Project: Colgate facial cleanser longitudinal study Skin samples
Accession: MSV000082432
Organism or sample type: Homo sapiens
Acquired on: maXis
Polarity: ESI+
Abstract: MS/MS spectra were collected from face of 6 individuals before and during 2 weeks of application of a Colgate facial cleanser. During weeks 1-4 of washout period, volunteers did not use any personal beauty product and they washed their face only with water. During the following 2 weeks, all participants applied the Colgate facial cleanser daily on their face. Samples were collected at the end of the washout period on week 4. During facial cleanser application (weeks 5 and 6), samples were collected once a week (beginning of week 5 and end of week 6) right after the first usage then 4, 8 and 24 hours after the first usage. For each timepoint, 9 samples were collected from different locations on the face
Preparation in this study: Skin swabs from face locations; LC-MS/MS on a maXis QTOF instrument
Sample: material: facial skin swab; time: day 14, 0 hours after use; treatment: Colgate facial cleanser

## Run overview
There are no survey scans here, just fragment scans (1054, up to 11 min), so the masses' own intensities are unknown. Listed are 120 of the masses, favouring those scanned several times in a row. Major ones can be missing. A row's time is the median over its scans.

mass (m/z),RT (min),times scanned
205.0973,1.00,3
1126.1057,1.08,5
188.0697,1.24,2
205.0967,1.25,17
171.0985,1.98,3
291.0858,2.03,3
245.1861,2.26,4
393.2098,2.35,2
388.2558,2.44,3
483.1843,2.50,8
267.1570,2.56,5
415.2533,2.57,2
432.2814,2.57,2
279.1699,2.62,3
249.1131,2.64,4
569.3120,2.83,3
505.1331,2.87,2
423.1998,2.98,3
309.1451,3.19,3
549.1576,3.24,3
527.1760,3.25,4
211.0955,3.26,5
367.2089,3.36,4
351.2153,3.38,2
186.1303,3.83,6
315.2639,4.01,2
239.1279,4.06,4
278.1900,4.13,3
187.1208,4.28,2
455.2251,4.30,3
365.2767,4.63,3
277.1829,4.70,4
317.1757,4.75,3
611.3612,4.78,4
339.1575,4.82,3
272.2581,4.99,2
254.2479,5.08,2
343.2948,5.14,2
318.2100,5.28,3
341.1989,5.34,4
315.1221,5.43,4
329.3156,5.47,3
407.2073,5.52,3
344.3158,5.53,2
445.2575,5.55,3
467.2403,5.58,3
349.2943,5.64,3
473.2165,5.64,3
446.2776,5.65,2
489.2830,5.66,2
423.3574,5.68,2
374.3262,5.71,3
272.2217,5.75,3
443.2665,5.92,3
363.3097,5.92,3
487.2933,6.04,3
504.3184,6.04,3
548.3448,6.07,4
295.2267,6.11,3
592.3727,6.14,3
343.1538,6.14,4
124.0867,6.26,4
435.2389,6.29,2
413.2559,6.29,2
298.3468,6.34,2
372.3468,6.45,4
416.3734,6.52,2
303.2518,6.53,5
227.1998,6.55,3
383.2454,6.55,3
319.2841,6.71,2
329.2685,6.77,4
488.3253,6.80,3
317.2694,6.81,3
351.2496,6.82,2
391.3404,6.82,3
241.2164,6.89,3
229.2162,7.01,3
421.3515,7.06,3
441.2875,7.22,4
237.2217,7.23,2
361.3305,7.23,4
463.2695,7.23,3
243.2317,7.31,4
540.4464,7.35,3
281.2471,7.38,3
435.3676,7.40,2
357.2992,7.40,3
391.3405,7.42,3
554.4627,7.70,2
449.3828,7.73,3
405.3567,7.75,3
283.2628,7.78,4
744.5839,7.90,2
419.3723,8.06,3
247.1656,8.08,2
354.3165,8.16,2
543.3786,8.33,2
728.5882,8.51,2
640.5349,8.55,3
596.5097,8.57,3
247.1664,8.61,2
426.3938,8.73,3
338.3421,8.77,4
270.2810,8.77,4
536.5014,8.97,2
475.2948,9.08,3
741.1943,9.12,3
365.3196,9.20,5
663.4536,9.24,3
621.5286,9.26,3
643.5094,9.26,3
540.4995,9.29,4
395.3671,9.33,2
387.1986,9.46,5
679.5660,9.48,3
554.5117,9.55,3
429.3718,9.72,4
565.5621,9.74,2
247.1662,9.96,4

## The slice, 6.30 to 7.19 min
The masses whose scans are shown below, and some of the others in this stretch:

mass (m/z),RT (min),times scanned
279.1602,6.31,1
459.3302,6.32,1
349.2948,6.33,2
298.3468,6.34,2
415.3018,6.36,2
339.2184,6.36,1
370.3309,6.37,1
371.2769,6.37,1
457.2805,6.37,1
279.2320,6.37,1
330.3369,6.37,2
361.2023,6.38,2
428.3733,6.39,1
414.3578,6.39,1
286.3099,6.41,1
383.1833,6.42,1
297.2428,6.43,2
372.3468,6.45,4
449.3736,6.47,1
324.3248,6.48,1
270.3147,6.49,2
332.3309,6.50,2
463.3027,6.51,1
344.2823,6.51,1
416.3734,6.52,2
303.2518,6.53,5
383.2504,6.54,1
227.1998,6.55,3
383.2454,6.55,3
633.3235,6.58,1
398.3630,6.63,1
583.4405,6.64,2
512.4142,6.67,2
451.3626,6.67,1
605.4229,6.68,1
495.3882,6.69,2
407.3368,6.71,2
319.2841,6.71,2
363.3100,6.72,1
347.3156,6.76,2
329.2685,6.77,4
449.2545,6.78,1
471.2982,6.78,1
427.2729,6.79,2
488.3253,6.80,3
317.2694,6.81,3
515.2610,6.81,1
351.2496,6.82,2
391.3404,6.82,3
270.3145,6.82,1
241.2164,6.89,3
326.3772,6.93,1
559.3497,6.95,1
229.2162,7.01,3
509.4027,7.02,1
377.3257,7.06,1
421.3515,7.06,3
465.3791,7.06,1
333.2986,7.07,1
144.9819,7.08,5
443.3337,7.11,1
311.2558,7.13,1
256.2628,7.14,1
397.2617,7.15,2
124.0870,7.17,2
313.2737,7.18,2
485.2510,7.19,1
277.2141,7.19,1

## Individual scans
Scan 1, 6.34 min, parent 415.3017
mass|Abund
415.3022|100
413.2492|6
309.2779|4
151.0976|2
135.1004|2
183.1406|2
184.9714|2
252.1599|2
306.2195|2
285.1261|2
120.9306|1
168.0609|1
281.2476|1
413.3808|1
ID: Ion formula probably C21H44NaO6+. This ion alone may not settle the call.

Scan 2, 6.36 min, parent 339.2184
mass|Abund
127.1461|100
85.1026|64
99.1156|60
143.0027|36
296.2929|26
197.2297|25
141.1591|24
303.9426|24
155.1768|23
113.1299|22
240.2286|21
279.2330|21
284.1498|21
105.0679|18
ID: Ion formula probably C16H35O5S+. This scan alone may not settle the call. Much of the strong signal is not assigned to this ion.

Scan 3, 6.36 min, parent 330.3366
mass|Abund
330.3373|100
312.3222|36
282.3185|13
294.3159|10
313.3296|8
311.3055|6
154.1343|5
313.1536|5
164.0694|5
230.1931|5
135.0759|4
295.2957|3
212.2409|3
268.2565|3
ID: Ion formula probably C20H44NO2+.

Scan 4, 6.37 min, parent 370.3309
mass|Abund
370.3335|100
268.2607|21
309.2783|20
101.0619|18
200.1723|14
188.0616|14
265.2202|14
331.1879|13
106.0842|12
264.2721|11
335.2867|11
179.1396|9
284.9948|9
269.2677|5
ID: Ion formula probably C22H44NO3+.

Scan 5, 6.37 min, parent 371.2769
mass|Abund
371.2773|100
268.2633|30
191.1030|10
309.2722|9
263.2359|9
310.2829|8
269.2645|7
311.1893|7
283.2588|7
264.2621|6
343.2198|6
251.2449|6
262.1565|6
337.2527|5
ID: Ion formula probably C19H40NaO5+. This ion alone may not settle the call.

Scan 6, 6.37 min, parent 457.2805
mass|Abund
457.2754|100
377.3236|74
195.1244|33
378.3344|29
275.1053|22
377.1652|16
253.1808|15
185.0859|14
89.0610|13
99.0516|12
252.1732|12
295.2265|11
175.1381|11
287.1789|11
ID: Ion formula probably C22H42NaO8+. This scan alone may not settle the call.

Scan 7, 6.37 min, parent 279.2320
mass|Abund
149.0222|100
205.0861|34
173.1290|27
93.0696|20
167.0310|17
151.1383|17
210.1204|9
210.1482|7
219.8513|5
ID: Ion formula C18H31O2+; adduct and structure open. This scan alone may not settle the call. Much of the strong signal is not assigned to this ion.

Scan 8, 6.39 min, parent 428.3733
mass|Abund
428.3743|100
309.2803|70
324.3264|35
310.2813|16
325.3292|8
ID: [M]+ of C25H50NO4; a weak lead is CCCCCCCCC=CCCCCCCCC(=O)OCC[N+](C)(CCO)CCO or something close to it. This scan alone may not settle the call.
Peaks: 428.3743 = C25H50NO4+ precursor; 324.3264 = C21H42NO+; 309.2803 = C20H37O2+

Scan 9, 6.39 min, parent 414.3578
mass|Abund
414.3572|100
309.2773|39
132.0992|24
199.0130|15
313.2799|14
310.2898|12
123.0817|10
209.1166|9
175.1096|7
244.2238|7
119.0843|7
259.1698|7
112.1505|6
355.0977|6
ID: Ion formula probably C24H48NO4+.

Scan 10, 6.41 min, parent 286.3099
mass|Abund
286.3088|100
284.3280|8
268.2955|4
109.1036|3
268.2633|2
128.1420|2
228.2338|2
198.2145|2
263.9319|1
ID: Ion formula probably C18H40NO+.

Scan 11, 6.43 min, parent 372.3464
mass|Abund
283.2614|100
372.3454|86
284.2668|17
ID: [M]+ of C22H46NO3; probably 2-hexadecanoyloxyethyl-(2-hydroxyethyl)-dimethylazanium, CCCCCCCCCCCCCCCC(=O)OCC[N+](C)(C)CCO or a near isomer.
Peaks: 372.3454 = C22H46NO3+ precursor; 283.2614 = C18H35O2+ (loss of C4H11NO)

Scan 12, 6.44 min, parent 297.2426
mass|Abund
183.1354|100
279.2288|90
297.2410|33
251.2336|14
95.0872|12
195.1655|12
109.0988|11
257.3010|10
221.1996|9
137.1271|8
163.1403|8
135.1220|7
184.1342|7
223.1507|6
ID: Ion C18H33O3+, likely [M+H]+ of C18H32O3; structure open.

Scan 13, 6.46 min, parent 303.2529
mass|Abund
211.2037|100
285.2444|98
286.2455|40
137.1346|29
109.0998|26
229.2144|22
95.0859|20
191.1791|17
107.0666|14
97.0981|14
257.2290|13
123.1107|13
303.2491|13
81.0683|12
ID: Ion formula C17H35O4+; adduct and structure open. This scan alone may not settle the call.

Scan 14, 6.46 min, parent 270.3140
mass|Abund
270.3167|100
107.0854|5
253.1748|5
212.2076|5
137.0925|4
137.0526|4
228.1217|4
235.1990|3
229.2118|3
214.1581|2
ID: Ion formula probably C18H40N+.

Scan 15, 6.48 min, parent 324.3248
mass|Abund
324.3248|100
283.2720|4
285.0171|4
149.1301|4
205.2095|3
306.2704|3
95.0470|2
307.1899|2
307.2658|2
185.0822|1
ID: Ion formula probably C21H42NO+. This scan alone may not settle the call.

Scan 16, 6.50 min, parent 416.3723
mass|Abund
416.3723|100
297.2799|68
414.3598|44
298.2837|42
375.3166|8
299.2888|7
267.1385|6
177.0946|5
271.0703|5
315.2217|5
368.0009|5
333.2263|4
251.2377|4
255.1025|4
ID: Ion formula probably C24H50NO4+. This scan alone may not settle the call.
Peaks: 416.3723 = C24H50NO4+ precursor; 297.2799 = C19H37O2+

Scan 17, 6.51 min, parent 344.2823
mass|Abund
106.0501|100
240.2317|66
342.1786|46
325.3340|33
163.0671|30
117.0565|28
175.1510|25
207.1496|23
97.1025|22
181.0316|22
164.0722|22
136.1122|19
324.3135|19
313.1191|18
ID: Small ions: 136.1122 C9H14N+, 106.0501 C3H8NO3+. No formula scored well. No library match.

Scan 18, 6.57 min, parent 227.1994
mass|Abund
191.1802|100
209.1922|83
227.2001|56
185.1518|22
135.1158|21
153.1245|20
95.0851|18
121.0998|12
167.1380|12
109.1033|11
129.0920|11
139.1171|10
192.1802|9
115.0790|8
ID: Ion C14H27O2+, likely [M+H]+ of C14H26O2; structure open. This scan alone may not settle the call.
Peaks: 227.2001 = C14H27O2+ precursor; 191.1802 = C14H23+ (loss of 2 H2O); 185.1518 = C11H21O2+ (loss of C3H6); 129.0920 = C7H13O2+ (loss of C7H14); 121.0998 = C9H13+; 95.0851 = C7H11+
Structure candidates for C14H26O2 [M+H]+, most likely first: delta-Tetradecalactone, CCCCCCCCCC1CCCC(=O)O1 (0.17); none of these (0.83)

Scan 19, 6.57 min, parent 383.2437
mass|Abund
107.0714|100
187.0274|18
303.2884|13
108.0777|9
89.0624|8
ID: [M+H]+ of C18H38O6S; probably 2-(2-tetradecoxyethoxy)ethyl hydrogen sulfate, CCCCCCCCCCCCCCOCCOCCOS(=O)(=O)O or a near isomer. Class: Organic sulfuric acids and derivatives.
Peaks: 303.2884 = C18H39O3+ (loss of SO3); 187.0274 = C4H11O6S+; 107.0714 = C4H11O3+

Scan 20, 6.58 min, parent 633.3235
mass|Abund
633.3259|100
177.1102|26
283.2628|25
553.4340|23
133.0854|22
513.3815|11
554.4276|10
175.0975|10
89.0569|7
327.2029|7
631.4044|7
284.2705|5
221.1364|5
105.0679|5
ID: Ion formula probably C32H50NaO11+.
Peaks: 633.3259 = C32H50NaO11+ precursor; 327.2029 = C14H31O8+; 283.2628 = C18H35O2+; 221.1364 = C10H21O5+; 175.0975 = C8H15O4+; 133.0854 = C6H13O3+

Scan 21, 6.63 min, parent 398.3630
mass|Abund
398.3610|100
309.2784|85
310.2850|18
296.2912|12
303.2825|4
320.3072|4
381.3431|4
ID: [M]+ of C24H48NO3; a weak lead is CCCCCCCCC=CCCCCCCCC(=O)OCC[N+](C)(C)CCO or something close to it. This scan alone may not settle the call.
Peaks: 398.3610 = C24H48NO3+ precursor; 309.2784 = C20H37O2+ (loss of C4H11NO)

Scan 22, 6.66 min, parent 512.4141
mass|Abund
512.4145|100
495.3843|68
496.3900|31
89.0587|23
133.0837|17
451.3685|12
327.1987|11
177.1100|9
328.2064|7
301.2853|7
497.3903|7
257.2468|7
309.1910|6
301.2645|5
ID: [M+NH4]+ of C26H54O8; a weak lead is Dodecylheptaglycol, CCCCCCCCCCCCOCCOCCOCCOCCOCCOCCOCCO or something close to it. Class: Organooxygen compounds. This scan alone may not settle the call.
Peaks: 512.4145 = C26H58NO8+ precursor; 495.3843 = C26H55O8+ (loss of NH3); 327.1987 = C14H31O8+; 257.2468 = C16H33O2+; 89.0587 = C4H9O2+

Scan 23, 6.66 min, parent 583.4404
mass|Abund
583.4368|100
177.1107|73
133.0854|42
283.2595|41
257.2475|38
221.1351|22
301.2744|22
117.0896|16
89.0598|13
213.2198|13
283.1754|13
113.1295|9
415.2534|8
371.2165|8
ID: [M+H]+ of C30H62O10; a weak lead is Polidocanol, CCCCCCCCCCCCOCCOCCOCCOCCOCCOCCOCCOCCOCCO or something close to it.
Peaks: 583.4368 = C30H63O10+ precursor; 415.2534 = C18H39O10+; 301.2744 = C18H37O3+; 283.1754 = C12H27O7+; 257.2475 = C16H33O2+; 213.2198 = C14H29O+; 177.1107 = C8H17O4+; 133.0854 = C6H13O3+; 117.0896 = C6H13O2+; 89.0598 = C4H9O2+

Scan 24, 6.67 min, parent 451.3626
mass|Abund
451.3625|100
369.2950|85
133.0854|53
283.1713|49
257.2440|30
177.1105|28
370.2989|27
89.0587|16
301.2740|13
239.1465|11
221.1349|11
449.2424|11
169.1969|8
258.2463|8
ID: Ion formula C24H51O7+; adduct and structure open. This scan alone may not settle the call.

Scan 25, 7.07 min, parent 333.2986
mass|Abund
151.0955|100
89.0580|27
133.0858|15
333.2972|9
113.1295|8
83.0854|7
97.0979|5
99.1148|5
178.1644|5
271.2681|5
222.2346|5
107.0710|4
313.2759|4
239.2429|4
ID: Ion C19H41O4+, likely [M+H]+ of C19H40O4; structure open. This scan alone may not settle the call.
Peaks: 333.2972 = C19H41O4+ precursor; 151.0955 = C6H15O4+; 107.0710 = C4H11O3+; 83.0854 = C6H11+
Structure candidates for C19H40O4 [M+H]+, most likely first: 2-[2-(2-tridecoxyethoxy)ethoxy]ethanol, CCCCCCCCCCCCCOCCOCCOCCO (0.31); 2-[2-(2-tridecan-5-yloxyethoxy)ethoxy]ethanol, CCCCCCCCC(CCCC)OCCOCCOCCO (0.04); 2-[2-(2-tridecan-6-yloxyethoxy)ethoxy]ethanol, CCCCCCCC(CCCCC)OCCOCCOCCO (0.04); 2-[2-[2-(2-pentyloctoxy)ethoxy]ethoxy]ethanol, CCCCCCC(CCCCC)COCCOCCOCCO (0.03); 1-[2-[2-(2-hexoxyethoxy)ethoxy]ethoxy]heptane, CCCCCCCOCCOCCOCCOCCCCCC (0.03); none of these (0.55)

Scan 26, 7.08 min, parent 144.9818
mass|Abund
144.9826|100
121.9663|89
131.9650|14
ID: Ion formula probably C5H2N2NaS+. This scan alone may not settle the call. Much of the strong signal is not assigned to this ion.

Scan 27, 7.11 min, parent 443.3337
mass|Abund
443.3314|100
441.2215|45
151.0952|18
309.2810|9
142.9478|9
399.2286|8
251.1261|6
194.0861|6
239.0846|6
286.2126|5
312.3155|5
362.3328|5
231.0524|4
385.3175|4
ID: Ion formula C23H48NaO6+; adduct and structure open. This ion alone may not settle the call.

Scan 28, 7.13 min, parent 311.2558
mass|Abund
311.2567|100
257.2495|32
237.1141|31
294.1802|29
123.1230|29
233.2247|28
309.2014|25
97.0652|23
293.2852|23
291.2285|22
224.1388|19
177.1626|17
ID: Ion formula probably C19H35O3+. This scan alone may not settle the call.

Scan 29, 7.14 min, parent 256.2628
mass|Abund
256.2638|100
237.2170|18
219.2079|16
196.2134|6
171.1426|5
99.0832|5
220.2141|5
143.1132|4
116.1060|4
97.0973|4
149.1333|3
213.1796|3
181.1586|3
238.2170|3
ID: Ion formula probably C16H34NO+. This scan alone may not settle the call.

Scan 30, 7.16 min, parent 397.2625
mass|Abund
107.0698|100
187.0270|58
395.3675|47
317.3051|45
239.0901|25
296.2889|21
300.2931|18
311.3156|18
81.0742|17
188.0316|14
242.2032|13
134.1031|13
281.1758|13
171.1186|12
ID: [M+H]+ of C19H40O6S; a weak lead is 2-(2-pentadecoxyethoxy)ethyl hydrogen sulfate, CCCCCCCCCCCCCCCOCCOCCOS(=O)(=O)O or something close to it. This scan alone may not settle the call.
Peaks: 317.3051 = C19H41O3+ (loss of SO3); 281.1758 = C13H29O4S+; 187.0270 = C4H11O6S+; 171.1186 = C10H19S+; 107.0698 = C4H11O3+

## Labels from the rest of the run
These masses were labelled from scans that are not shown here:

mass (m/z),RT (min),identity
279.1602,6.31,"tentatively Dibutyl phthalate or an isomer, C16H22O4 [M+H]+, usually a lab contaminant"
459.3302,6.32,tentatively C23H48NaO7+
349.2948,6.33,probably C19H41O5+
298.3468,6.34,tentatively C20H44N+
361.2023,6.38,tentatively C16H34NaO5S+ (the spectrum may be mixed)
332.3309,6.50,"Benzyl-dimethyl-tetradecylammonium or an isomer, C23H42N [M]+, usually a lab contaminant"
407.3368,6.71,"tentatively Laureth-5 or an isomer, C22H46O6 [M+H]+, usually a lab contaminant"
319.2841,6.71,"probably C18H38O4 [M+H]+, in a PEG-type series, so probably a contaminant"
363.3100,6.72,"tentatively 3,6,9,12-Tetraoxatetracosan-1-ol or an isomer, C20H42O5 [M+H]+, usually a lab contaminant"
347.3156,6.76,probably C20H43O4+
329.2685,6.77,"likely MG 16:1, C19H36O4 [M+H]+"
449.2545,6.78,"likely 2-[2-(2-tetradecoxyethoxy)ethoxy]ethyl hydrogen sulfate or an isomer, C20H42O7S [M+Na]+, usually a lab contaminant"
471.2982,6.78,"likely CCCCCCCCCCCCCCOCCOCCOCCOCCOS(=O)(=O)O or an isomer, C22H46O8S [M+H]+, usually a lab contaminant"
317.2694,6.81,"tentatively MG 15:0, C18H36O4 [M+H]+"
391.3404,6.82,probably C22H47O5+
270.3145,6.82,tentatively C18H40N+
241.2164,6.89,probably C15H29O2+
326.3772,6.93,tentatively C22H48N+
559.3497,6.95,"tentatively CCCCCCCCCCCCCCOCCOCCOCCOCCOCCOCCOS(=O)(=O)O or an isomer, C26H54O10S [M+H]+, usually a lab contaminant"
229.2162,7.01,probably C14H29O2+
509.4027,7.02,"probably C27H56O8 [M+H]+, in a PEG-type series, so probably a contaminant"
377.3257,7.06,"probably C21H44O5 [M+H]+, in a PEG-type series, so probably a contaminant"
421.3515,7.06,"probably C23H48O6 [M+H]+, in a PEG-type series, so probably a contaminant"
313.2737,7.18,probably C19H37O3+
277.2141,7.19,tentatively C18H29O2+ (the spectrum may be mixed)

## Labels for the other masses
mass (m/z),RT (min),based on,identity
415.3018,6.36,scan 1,tentatively C21H44NaO6+
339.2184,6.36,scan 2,"tentatively C16H35O5S+ (the spectrum may be mixed), in a PEG-type series, so probably a contaminant"
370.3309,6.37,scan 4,tentatively C22H44NO3+
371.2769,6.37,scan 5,tentatively C19H40NaO5+
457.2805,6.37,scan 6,tentatively C22H42NaO8+
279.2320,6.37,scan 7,probably C18H31O2+ (the spectrum may be mixed)
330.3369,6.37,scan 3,tentatively C20H44NO2+
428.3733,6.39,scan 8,"tentatively CCCCCCCCC=CCCCCCCCC(=O)OCC[N+](C)(CCO)CCO or an isomer, C25H50NO4 [M]+, usually a lab contaminant"
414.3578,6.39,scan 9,tentatively C24H48NO4+
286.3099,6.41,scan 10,tentatively C18H40NO+
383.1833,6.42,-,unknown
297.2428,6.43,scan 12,probably C18H32O3 [M+H]+
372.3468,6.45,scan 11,"likely 2-hexadecanoyloxyethyl-(2-hydroxyethyl)-dimethylazanium or an isomer, C22H46NO3 [M]+"
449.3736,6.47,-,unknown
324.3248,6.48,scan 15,tentatively C21H42NO+
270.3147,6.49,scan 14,tentatively C18H40N+
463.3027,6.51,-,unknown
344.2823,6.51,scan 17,unknown
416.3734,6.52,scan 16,tentatively C24H50NO4+
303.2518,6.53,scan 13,probably C17H35O4+
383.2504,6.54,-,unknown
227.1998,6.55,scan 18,probably C14H26O2 [M+H]+
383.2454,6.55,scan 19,"likely 2-(2-tetradecoxyethoxy)ethyl hydrogen sulfate or an isomer, C18H38O6S [M+H]+, usually a lab contaminant"
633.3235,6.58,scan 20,tentatively C32H50NaO11+
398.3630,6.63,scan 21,"tentatively CCCCCCCCC=CCCCCCCCC(=O)OCC[N+](C)(C)CCO or an isomer, C24H48NO3 [M]+, usually a lab contaminant"
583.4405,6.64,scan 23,"tentatively Polidocanol or an isomer, C30H62O10 [M+H]+, usually a lab contaminant"
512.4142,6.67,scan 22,"tentatively Dodecylheptaglycol or an isomer, C26H54O8 [M+NH4]+, usually a lab contaminant"
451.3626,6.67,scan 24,"probably C24H51O7+, in a PEG-type series, so probably a contaminant"
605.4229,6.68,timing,"probably [M+Na]+ of the molecule that gives 583.4405 (tentatively Polidocanol or an isomer), usually a lab contaminant"
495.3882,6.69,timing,"probably [M+H]+ of the molecule that gives 512.4142 (tentatively Dodecylheptaglycol or an isomer), usually a lab contaminant"
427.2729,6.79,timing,"probably [M+H]+ of the molecule that gives 449.2545 (C20H42O7S), usually a lab contaminant"
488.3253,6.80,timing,"probably [M+NH4]+ of the molecule that gives 471.2982 (likely CCCCCCCCCCCCCCOCCOCCOCCOCCOS(=O)(=O)O or an isomer), usually a lab contaminant"
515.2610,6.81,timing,"probably [M+2Na-H]+ of the molecule that gives 471.2982 (likely CCCCCCCCCCCCCCOCCOCCOCCOCCOS(=O)(=O)O or an isomer), usually a lab contaminant"
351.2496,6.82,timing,probably [M+Na]+ of the molecule that gives 329.2685 (likely MG 16:1)
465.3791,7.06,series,"probably an ethoxylated polymer, one of a series 44.026 Da apart in neutral mass"
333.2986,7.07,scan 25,"probably C19H40O4 [M+H]+, in a PEG-type series, so probably a contaminant"
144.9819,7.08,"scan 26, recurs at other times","tentatively C5H2N2NaS+ (the spectrum may be mixed) (perhaps background, or a peak's tail)"
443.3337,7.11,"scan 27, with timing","probably [M+Na]+ of the molecule that gives 421.3515 (C23H48O6), in a PEG-type series, so probably a contaminant"
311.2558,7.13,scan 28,tentatively C19H35O3+
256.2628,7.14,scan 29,tentatively C16H34NO+
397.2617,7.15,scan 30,"tentatively 2-(2-pentadecoxyethoxy)ethyl hydrogen sulfate or an isomer, C19H40O6S [M+H]+, usually a lab contaminant"
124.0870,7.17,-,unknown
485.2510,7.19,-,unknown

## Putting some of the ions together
- At 6.64 min, 2 masses probably come from one molecule, tentatively Polidocanol or an isomer (C30H62O10), usually a lab contaminant: 583.4405 [M+H]+ and 605.4229 [M+Na]+.
- At 6.67 min, 2 masses probably come from one molecule, tentatively Dodecylheptaglycol or an isomer (C26H54O8), usually a lab contaminant: 512.4142 [M+NH4]+ and 495.3882 [M+H]+.
- At 6.77 min, 2 masses probably come from one molecule, likely MG 16:1 (C19H36O4): 329.2685 [M+H]+ and 351.2496 [M+Na]+.
- At 6.78 min, 2 masses probably come from one molecule, likely 2-[2-(2-tetradecoxyethoxy)ethoxy]ethyl hydrogen sulfate or an isomer (C20H42O7S), usually a lab contaminant: 449.2545 [M+Na]+ and 427.2729 [M+H]+.
- At 6.78 min, 3 masses probably come from one molecule, likely CCCCCCCCCCCCCCOCCOCCOCCOCCOS(=O)(=O)O or an isomer (C22H46O8S), usually a lab contaminant: 471.2982 [M+H]+, 488.3253 [M+NH4]+ and 515.2610 [M+2Na-H]+.
- At 7.06 min, 2 masses probably come from one molecule, C23H48O6, in a PEG-type series, so probably a contaminant: 421.3515 [M+H]+ and 443.3337 [M+Na]+.